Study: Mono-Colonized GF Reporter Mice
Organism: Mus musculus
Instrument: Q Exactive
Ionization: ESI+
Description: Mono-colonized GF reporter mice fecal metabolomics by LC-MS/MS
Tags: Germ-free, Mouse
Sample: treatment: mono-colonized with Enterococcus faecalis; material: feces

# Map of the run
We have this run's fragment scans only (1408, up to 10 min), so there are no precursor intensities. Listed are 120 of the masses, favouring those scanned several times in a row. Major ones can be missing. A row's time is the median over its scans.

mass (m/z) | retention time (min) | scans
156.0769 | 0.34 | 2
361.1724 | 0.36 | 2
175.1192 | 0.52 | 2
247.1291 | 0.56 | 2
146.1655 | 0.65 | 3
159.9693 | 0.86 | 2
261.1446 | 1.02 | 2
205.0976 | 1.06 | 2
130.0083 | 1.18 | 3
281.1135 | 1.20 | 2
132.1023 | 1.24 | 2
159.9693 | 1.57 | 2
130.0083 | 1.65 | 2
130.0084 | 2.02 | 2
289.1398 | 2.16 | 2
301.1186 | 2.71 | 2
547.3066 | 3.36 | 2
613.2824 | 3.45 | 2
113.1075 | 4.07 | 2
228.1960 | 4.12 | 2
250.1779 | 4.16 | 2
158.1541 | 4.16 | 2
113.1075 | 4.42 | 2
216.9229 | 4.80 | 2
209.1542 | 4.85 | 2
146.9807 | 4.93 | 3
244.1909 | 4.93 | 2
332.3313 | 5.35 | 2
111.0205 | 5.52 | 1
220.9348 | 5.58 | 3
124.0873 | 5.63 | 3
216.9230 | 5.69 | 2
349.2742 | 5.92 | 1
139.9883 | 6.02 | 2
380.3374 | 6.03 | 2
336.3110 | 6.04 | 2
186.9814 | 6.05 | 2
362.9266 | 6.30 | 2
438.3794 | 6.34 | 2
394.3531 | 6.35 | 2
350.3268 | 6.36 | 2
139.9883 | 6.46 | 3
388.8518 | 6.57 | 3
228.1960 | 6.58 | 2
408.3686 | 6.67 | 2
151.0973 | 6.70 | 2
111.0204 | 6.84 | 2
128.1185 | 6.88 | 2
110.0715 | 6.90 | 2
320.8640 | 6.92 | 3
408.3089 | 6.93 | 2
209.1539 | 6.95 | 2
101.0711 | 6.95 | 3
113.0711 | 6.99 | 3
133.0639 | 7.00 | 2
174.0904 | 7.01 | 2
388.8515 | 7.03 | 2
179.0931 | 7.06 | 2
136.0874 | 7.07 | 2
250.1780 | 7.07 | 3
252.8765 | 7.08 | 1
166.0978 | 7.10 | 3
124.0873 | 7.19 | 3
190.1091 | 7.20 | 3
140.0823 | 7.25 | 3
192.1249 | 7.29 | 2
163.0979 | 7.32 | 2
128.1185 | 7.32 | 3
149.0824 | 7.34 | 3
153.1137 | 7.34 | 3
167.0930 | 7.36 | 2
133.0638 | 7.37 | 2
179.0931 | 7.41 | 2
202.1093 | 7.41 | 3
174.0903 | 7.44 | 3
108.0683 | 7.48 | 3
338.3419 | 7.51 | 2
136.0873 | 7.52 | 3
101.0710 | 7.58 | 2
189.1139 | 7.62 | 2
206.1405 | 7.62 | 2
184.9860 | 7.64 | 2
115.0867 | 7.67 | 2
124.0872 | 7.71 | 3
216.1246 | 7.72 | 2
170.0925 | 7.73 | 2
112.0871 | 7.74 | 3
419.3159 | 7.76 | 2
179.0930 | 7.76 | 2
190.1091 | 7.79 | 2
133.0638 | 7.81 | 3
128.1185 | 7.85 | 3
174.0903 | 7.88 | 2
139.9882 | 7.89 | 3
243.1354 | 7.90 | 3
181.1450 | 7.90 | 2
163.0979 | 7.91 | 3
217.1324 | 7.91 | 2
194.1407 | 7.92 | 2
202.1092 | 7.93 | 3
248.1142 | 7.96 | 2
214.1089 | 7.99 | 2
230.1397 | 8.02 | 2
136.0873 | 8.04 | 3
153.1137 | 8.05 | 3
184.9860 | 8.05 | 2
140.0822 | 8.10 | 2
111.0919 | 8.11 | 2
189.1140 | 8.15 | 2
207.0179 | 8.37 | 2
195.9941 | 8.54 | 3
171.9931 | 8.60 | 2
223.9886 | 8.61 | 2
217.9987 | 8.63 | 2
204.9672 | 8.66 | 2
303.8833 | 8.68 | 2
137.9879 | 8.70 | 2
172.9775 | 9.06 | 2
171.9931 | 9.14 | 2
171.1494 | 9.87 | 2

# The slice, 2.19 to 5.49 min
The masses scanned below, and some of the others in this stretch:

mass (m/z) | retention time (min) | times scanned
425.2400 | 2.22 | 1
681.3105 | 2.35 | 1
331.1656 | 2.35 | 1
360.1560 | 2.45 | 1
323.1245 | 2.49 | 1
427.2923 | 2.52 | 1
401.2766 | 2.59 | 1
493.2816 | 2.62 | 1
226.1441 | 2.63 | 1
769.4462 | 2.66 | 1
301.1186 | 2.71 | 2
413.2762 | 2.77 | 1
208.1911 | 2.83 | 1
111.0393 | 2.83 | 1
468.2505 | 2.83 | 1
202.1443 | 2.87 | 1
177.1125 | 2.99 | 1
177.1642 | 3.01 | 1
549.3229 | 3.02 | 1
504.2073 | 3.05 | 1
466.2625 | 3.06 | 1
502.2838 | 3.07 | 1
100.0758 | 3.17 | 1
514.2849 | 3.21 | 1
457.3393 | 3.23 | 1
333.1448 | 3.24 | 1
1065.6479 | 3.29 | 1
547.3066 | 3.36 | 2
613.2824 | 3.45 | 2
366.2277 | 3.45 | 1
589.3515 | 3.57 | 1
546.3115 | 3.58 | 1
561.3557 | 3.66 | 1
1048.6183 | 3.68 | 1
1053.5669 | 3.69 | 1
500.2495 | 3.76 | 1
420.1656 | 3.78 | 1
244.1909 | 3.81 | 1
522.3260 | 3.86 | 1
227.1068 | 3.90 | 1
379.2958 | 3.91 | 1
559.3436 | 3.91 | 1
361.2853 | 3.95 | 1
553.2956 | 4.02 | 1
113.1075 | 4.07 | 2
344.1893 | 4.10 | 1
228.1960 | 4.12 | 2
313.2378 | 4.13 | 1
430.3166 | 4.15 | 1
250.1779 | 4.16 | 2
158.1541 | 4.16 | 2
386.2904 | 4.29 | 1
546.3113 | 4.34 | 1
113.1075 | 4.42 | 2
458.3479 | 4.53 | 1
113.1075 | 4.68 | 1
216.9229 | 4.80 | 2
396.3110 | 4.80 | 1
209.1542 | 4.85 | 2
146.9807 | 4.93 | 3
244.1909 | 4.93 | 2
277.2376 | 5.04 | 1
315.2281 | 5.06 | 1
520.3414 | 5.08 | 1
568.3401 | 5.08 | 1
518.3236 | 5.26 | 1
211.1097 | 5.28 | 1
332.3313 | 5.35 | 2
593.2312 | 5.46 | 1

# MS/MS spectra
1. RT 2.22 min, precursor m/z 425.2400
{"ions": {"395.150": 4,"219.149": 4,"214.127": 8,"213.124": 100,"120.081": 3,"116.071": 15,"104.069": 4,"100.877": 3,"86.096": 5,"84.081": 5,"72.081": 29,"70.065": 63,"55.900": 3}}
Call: Ion formula C20H33N4O6+; adduct and structure open. Likely class: Polypeptides.
Peak assignments: 70.065: C4H8N+; 72.081: C4H10N+; 84.081: C5H10N+; 86.096: C5H12N+; 116.071: C5H10NO2+; 213.124: C10H17N2O3+

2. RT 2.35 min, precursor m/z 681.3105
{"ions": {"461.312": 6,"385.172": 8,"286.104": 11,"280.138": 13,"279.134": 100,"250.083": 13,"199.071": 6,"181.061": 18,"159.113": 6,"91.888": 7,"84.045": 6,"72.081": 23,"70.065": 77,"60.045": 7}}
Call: Likely formula C30H44N6O12 ([M+H]+, ion C30H45N6O12+).
Chance of each structure for C30H44N6O12 [M+H]+: 0.19 CC(C)C(NC(=O)C(CO)NC(=O)C(CO)NC(=O)C(N)CCC(=O)O)C(=O)N1CCCC1C(=O)NC(Cc1ccc(O)cc1)C(=O)O (in silico); 0.81 something else
Peak assignments: 60.045: C2H6NO+; 70.065: C4H8N+; 72.081: C4H10N+; 84.045: C4H6NO+; 159.113: C7H15N2O2+; 181.061: C8H9N2O3+; 199.071: C8H11N2O4+; 250.083: C11H12N3O4+; 279.134: C14H19N2O4+; 286.104: C11H16N3O6+

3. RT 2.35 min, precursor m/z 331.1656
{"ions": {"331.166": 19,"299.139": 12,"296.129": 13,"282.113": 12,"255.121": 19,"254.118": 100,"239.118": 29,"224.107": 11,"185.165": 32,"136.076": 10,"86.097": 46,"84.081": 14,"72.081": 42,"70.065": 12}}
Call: Level 4: C18H22N2O4 | [M+H]+.
Peak assignments: 70.065: C4H8N+; 72.081: C4H10N+; 84.081: C5H10N+; 86.097: C5H12N+; 136.076: C8H10NO+ (C10H13NO3 lost); 224.107: C15H14NO+ (C3H9NO3 lost); 239.118: C15H15N2O+ (C3H8O3 lost); 254.118: C16H16NO2+ (C2H7NO2 lost); 282.113: C17H16NO3+; 296.129: C18H18NO3+ (H2O + NH3 lost); 299.139: C17H19N2O3+ (CH4O lost); 331.166: precursor

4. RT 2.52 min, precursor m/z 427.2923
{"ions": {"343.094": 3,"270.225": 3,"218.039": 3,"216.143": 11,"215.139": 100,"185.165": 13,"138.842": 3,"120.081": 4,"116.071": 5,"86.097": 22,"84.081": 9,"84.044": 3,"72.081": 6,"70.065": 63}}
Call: Likely formula C21H38N4O5 ([M+H]+, ion C21H39N4O5+).
Chance of each structure for C21H38N4O5 [M+H]+: 0.15 CC(C)CC(NC(=O)C(N)C(C)C)C(=O)N1CCCC1C(=O)NC(C(=O)O)C(C)C; 0.07 CCC(C)C(NC(=O)C(N)C(C)C)C(=O)N1CCCC1C(=O)NC(C(=O)O)C(C)C (in silico); 0.78 something else
Peak assignments: 70.065: C4H8N+; 72.081: C4H10N+; 84.081: C5H10N+; 86.097: C5H12N+; 116.071: C5H10NO2+; 185.165: C10H21N2O+; 215.139: C10H19N2O3+

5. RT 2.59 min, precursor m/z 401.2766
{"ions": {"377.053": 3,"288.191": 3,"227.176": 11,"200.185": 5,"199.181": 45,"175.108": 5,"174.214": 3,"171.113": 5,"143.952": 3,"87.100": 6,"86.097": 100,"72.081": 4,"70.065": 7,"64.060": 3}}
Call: Likely formula C19H36N4O5 ([M+H]+, ion C19H37N4O5+).
Peak assignments: 70.065: C4H8N+; 72.081: C4H10N+; 86.097: C5H12N+; 171.113: C8H15N2O2+; 175.108: C7H15N2O3+; 199.181: C11H23N2O+; 227.176: C12H23N2O2+ (C7H14N2O3 lost)

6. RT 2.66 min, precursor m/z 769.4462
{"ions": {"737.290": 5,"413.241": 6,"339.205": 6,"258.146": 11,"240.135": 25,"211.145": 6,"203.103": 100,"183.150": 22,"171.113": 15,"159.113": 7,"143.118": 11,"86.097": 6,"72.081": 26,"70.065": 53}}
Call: Likely formula C35H60N8O11 ([M+H]+, ion C35H61N8O11+).
Peak assignments: 70.065: C4H8N+; 72.081: C4H10N+; 86.097: C5H12N+; 143.118: C7H15N2O+; 159.113: C7H15N2O2+; 171.113: C8H15N2O2+; 183.150: C10H19N2O+; 203.103: C8H15N2O4+; 211.145: C11H19N2O2+; 240.135: C11H18N3O3+

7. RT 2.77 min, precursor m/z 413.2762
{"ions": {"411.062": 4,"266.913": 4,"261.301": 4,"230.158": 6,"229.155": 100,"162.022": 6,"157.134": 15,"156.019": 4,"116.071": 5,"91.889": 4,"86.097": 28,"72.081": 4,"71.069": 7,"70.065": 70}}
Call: Likely formula C20H36N4O5 ([M+H]+, ion C20H37N4O5+).
Peak assignments: 70.065: C4H8N+; 72.081: C4H10N+; 86.097: C5H12N+; 116.071: C5H10NO2+; 157.134: C8H17N2O+; 229.155: C11H21N2O3+ (C9H16N2O2 lost)

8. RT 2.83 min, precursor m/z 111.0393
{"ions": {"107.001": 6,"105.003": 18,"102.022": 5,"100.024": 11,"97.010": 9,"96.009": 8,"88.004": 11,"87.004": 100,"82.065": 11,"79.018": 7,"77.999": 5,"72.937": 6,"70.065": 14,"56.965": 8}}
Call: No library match. No confident formula.

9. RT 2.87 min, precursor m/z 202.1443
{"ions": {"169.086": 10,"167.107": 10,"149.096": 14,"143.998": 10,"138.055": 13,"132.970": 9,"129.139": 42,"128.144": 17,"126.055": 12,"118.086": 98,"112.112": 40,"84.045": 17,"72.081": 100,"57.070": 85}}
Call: Best ion formula, uncertain: C10H20NO3+. This scan alone may not settle the call.
Peak assignments: 57.070: C4H9+ (C6H11NO3 lost); 149.096: C10H13O+ (2 H2O + NH3 lost); 167.107: C10H15O2+ (H2O + NH3 lost)

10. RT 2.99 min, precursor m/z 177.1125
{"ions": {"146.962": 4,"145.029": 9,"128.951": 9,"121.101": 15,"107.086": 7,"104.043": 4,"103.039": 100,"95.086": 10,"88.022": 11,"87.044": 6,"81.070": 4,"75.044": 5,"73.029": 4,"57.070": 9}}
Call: Likely formula C8H16O4 ([M+H]+, ion C8H17O4+).
Chance of each structure for C8H16O4 [M+H]+: 0.10 (2-butoxyethoxy)acetic acid, CCCCOCCOCC(=O)O; 0.10 butyl 2-(2-hydroxyethoxy)acetate, CCCCOC(=O)COCCO; 0.80 something else
Peak assignments: 57.070: C4H9+ (C4H8O4 lost); 73.029: C3H5O2+ (C5H12O2 lost); 75.044: C3H7O2+ (C5H10O2 lost); 87.044: C4H7O2+ (C4H10O2 lost); 95.086: C7H11+; 103.039: C4H7O3+ (C4H10O lost)

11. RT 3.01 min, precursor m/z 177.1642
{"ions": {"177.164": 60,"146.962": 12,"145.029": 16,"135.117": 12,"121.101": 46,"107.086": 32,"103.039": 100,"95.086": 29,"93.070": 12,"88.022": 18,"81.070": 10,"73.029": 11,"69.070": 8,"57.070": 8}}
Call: Best ion formula, uncertain: C13H21+.

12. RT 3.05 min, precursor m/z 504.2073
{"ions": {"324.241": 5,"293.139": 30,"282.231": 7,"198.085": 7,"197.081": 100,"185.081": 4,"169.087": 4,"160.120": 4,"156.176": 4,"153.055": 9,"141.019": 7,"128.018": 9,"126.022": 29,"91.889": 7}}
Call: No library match. No confident formula. By mass alone: 153.055 C8H9O3+, 141.019 C6H5O4+.

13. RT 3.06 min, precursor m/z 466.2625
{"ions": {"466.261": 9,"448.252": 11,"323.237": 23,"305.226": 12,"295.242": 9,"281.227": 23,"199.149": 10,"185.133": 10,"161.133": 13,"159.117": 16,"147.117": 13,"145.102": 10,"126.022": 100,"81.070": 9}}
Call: Ion formula C25H40NO5S+; adduct and structure open.
Peak assignments: 81.070: C6H9+; 126.022: C2H8NO3S+; 145.102: C11H13+; 147.117: C11H15+; 159.117: C12H15+; 161.133: C12H17+; 185.133: C14H17+; 199.149: C15H19+; 281.227: C21H29+ (C4H11NO5S lost); 295.242: C22H31+ (C3H9NO5S lost); 305.226: C23H29+; 323.237: C23H31O+; 448.252: C25H38NO4S+ (H2O lost); 466.261: precursor

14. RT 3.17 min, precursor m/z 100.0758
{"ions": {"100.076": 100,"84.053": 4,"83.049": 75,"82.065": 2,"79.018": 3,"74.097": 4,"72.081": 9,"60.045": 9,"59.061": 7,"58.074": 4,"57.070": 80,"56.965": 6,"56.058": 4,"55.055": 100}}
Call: Ion formula C5H10NO+; adduct and structure open.
Peak assignments: 55.055: C4H7+ (CH3NO lost); 57.070: C4H9+ (HNCO lost); 60.045: C2H6NO+ (C3H4 lost); 72.081: C4H10N+ (CO lost); 83.049: C5H7O+ (NH3 lost); 100.076: precursor

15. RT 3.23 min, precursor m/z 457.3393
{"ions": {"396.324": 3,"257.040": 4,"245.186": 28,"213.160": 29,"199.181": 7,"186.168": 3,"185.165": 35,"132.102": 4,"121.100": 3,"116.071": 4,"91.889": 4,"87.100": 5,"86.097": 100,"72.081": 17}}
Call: Likely formula C23H44N4O5 ([M+H]+, ion C23H45N4O5+).
Peak assignments: 72.081: C4H10N+; 86.097: C5H12N+; 116.071: C5H10NO2+; 185.165: C10H21N2O+; 199.181: C11H23N2O+; 213.160: C11H21N2O2+; 245.186: C12H25N2O3+

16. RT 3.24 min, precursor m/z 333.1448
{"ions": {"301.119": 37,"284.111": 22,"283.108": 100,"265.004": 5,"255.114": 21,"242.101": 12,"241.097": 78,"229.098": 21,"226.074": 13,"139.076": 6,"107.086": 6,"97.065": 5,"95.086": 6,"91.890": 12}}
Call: Likely formula C17H20N2O5 ([M+H]+, ion C17H21N2O5+).
Peak assignments: 95.086: C7H11+; 97.065: C6H9O+; 107.086: C8H11+; 139.076: C8H11O2+ (C9H10N2O3 lost); 226.074: C13H10N2O2+•; 229.098: C13H13N2O2+ (C4H8O3 lost); 241.097: C14H13N2O2+ (C3H8O3 lost); 255.114: C15H15N2O2+ (C2H6O3 lost); 283.108: C16H15N2O3+; 301.119: C16H17N2O4+ (CH4O lost)

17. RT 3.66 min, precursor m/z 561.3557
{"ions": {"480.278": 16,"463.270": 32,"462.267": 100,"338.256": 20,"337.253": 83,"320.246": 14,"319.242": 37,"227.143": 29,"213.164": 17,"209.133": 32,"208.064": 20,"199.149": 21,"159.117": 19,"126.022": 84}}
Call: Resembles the [M+NH4]+ spectrum of Taurocholic acid (CC(CCC(=O)NCCS(=O)(=O)O)C1CCC2C3C(O)CC4CC(O)CCC4(C)C3CC(O)C12C, m/z 533.3255); the precursor differs by +C2H4. Formula C28H49NO7S, [M+NH4]+. Treat the relationship as a lead only.
Peak assignments: 126.022: C2H8NO3S+; 159.117: C12H15+; 199.149: C15H19+; 208.064: C7H14NO4S+; 213.164: C16H21+; 227.143: C16H19O+; 319.242: C16H35N2O2S+; 337.253: C16H37N2O3S+; 462.267: C26H40NO4S+; 480.278: C26H42NO5S+

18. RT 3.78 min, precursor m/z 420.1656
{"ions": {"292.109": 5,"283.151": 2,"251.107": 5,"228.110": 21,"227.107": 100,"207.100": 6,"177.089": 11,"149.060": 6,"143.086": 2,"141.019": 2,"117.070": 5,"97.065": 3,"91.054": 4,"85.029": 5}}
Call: Likely formula C21H22O8 ([M+NH4]+, ion C21H26NO8+).
Peak assignments: 85.029: C4H5O2+; 117.070: C9H9+; 149.060: C9H9O2+; 227.107: C15H15O2+ (C6H11NO6 lost); 251.107: C17H15O2+ (C4H11NO6 lost)

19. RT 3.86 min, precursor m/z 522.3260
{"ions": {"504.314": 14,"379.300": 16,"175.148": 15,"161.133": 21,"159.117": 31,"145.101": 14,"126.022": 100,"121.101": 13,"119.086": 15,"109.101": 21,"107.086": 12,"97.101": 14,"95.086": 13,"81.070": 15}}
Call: Ion formula C29H48NO5S+; adduct and structure open.
Peak assignments: 81.070: C6H9+; 95.086: C7H11+; 97.101: C7H13+; 107.086: C8H11+; 109.101: C8H13+; 119.086: C9H11+; 121.101: C9H13+; 126.022: C2H8NO3S+; 145.101: C11H13+; 159.117: C12H15+; 161.133: C12H17+; 175.148: C13H19+; 379.300: C27H39O+; 504.314: C29H46NO4S+ (H2O lost)

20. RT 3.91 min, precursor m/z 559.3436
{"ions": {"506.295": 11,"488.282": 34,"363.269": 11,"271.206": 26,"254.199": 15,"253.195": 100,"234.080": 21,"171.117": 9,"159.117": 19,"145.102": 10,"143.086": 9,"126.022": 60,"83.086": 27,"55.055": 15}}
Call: Likely formula C28H47NO7S ([M+NH4]+, ion C28H51N2O7S+).
Chance of each structure for C28H47NO7S [M+NH4]+: 0.17 CC(C=CC(C)C1CCC2C3C(O)CC4CC(O)CCC4(C)C3CC(O)C12C)C(=O)NCCS(=O)(=O)O (in silico); 0.83 something else
Peak assignments: 55.055: C4H7+; 83.086: C6H11+; 126.022: C2H8NO3S+; 143.086: C11H11+; 145.102: C11H13+; 159.117: C12H15+; 171.117: C13H15+; 234.080: C9H16NO4S+; 253.195: C19H25+; 271.206: C19H27O+; 488.282: C28H42NO4S+; 506.295: C28H44NO5S+ (2 H2O + NH3 lost)

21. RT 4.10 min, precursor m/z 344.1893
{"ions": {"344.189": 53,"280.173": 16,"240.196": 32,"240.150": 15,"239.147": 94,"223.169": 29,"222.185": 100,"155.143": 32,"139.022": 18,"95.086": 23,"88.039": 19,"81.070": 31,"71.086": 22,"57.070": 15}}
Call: Likely formula C17H29NO4S ([M+H]+, ion C17H30NO4S+). Likely class: Carboxylic acids and derivatives.
Peak assignments: 57.070: C4H9+; 71.086: C5H11+; 81.070: C6H9+; 88.039: C3H6NO2+; 95.086: C7H11+; 139.022: C7H7OS+; 155.143: C10H19O+ (C7H11NO3S lost); 222.185: C14H24NO+ (C3H6O3S lost); 223.169: C14H23O2+ (C3H7NO2S lost); 239.147: C14H23OS+ (C3H7NO3 lost); 240.196: C14H26NO2+ (C3H4O2S lost); 280.173: C16H26NOS+ (CH2O2 + H2O lost); 344.189: precursor

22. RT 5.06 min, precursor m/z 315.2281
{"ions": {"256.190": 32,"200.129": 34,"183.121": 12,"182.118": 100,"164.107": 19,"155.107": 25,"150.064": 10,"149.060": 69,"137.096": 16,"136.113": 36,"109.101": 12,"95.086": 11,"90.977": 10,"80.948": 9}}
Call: Ion formula C16H31N2O4+; adduct and structure open.
Peak assignments: 95.086: C7H11+; 109.101: C8H13+; 136.113: C9H14N+ (C7H17NO4 lost); 137.096: C9H13O+ (C7H18N2O3 lost); 149.060: C9H9O2+; 155.107: C9H15O2+ (C7H16N2O2 lost); 164.107: C10H14NO+; 182.118: C10H16NO2+ (C6H15NO2 lost); 200.129: C10H18NO3+ (C6H13NO lost); 256.190: C14H26NO3+ (C2H5NO lost)

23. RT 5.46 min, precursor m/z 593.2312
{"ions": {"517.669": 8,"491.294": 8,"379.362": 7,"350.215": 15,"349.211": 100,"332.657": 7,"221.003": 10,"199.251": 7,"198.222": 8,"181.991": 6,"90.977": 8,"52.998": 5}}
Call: Best formula C33H34F2N2O4S as [M+H]+; not identified further.
Peak assignments: 181.991: C7H4NO3S+

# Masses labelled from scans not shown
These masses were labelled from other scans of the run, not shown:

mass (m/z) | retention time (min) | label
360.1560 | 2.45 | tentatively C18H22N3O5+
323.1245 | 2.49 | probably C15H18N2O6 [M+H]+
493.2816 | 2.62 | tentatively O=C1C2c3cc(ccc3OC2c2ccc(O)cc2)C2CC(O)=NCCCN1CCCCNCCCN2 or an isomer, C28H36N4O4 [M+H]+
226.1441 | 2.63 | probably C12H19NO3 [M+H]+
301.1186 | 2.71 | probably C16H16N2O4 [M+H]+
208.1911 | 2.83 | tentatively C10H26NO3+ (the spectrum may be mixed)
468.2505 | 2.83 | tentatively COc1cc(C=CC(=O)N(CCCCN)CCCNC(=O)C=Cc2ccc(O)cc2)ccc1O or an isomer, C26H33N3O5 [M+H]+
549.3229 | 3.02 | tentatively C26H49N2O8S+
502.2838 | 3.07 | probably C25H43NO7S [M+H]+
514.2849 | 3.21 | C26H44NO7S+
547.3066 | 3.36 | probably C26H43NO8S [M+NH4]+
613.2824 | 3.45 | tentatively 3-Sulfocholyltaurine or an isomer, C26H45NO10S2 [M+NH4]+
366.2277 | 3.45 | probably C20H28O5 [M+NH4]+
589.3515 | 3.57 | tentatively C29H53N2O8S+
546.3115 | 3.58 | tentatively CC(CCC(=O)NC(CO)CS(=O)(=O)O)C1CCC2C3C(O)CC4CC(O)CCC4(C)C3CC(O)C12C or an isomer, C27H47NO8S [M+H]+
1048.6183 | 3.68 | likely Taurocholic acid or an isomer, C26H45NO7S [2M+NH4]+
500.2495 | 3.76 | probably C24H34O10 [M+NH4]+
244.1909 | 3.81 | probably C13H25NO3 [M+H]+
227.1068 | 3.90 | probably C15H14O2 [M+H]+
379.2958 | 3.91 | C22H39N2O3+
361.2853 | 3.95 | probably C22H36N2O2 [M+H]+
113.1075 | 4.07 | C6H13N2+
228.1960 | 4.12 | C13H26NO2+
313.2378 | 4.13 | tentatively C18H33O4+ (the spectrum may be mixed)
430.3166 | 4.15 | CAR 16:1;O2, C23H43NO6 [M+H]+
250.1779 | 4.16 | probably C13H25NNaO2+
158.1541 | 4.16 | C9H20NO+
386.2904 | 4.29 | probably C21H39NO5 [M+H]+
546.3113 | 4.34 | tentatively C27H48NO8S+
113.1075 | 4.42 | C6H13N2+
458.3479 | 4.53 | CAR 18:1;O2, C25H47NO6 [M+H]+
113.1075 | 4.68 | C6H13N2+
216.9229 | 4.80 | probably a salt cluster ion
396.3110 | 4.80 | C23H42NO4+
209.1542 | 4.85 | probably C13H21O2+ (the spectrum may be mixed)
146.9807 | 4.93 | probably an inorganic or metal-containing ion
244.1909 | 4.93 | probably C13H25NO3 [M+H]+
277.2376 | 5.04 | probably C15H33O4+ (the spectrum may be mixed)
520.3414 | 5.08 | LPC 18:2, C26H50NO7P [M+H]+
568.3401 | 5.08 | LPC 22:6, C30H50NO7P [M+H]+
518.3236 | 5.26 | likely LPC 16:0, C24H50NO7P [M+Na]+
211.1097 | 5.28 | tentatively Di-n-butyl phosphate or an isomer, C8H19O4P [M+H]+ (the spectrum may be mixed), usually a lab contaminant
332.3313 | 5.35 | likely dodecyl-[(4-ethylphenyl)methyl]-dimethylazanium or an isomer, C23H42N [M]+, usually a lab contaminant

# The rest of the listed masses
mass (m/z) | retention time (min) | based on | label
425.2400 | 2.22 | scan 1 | C20H33N4O6+
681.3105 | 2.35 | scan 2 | probably C30H44N6O12 [M+H]+
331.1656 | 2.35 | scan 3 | probably C18H22N2O4 [M+H]+
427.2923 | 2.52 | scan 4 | probably C21H38N4O5 [M+H]+
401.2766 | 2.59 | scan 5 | probably C19H36N4O5 [M+H]+
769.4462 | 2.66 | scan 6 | probably C35H60N8O11 [M+H]+
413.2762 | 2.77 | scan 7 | probably C20H36N4O5 [M+H]+
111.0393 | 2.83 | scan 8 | unknown
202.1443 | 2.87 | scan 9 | tentatively C10H20NO3+
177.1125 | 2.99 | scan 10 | probably C8H16O4 [M+H]+
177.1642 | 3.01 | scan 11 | tentatively C13H21+
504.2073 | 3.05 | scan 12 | unknown
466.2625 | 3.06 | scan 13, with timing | probably [M+H-2H2O]+ of the molecule that gives 502.2838 (C25H43NO7S)
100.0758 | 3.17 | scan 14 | C5H10NO+
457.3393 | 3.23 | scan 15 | probably C23H44N4O5 [M+H]+
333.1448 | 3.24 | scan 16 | probably C17H20N2O5 [M+H]+
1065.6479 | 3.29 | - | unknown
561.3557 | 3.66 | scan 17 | probably C28H49NO7S [M+NH4]+
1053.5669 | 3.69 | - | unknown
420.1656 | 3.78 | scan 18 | probably C21H22O8 [M+NH4]+
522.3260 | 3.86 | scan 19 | C29H48NO5S+
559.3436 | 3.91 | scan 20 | probably C28H47NO7S [M+NH4]+
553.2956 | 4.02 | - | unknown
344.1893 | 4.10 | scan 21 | probably C17H29NO4S [M+H]+
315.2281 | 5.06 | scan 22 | C16H31N2O4+
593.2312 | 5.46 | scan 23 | probably C33H34F2N2O4S [M+H]+

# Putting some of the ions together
- At 3.07 min, 2 masses probably come from one molecule, C25H43NO7S: 502.2838 [M+H]+ and 466.2625 [M+H-2H2O]+.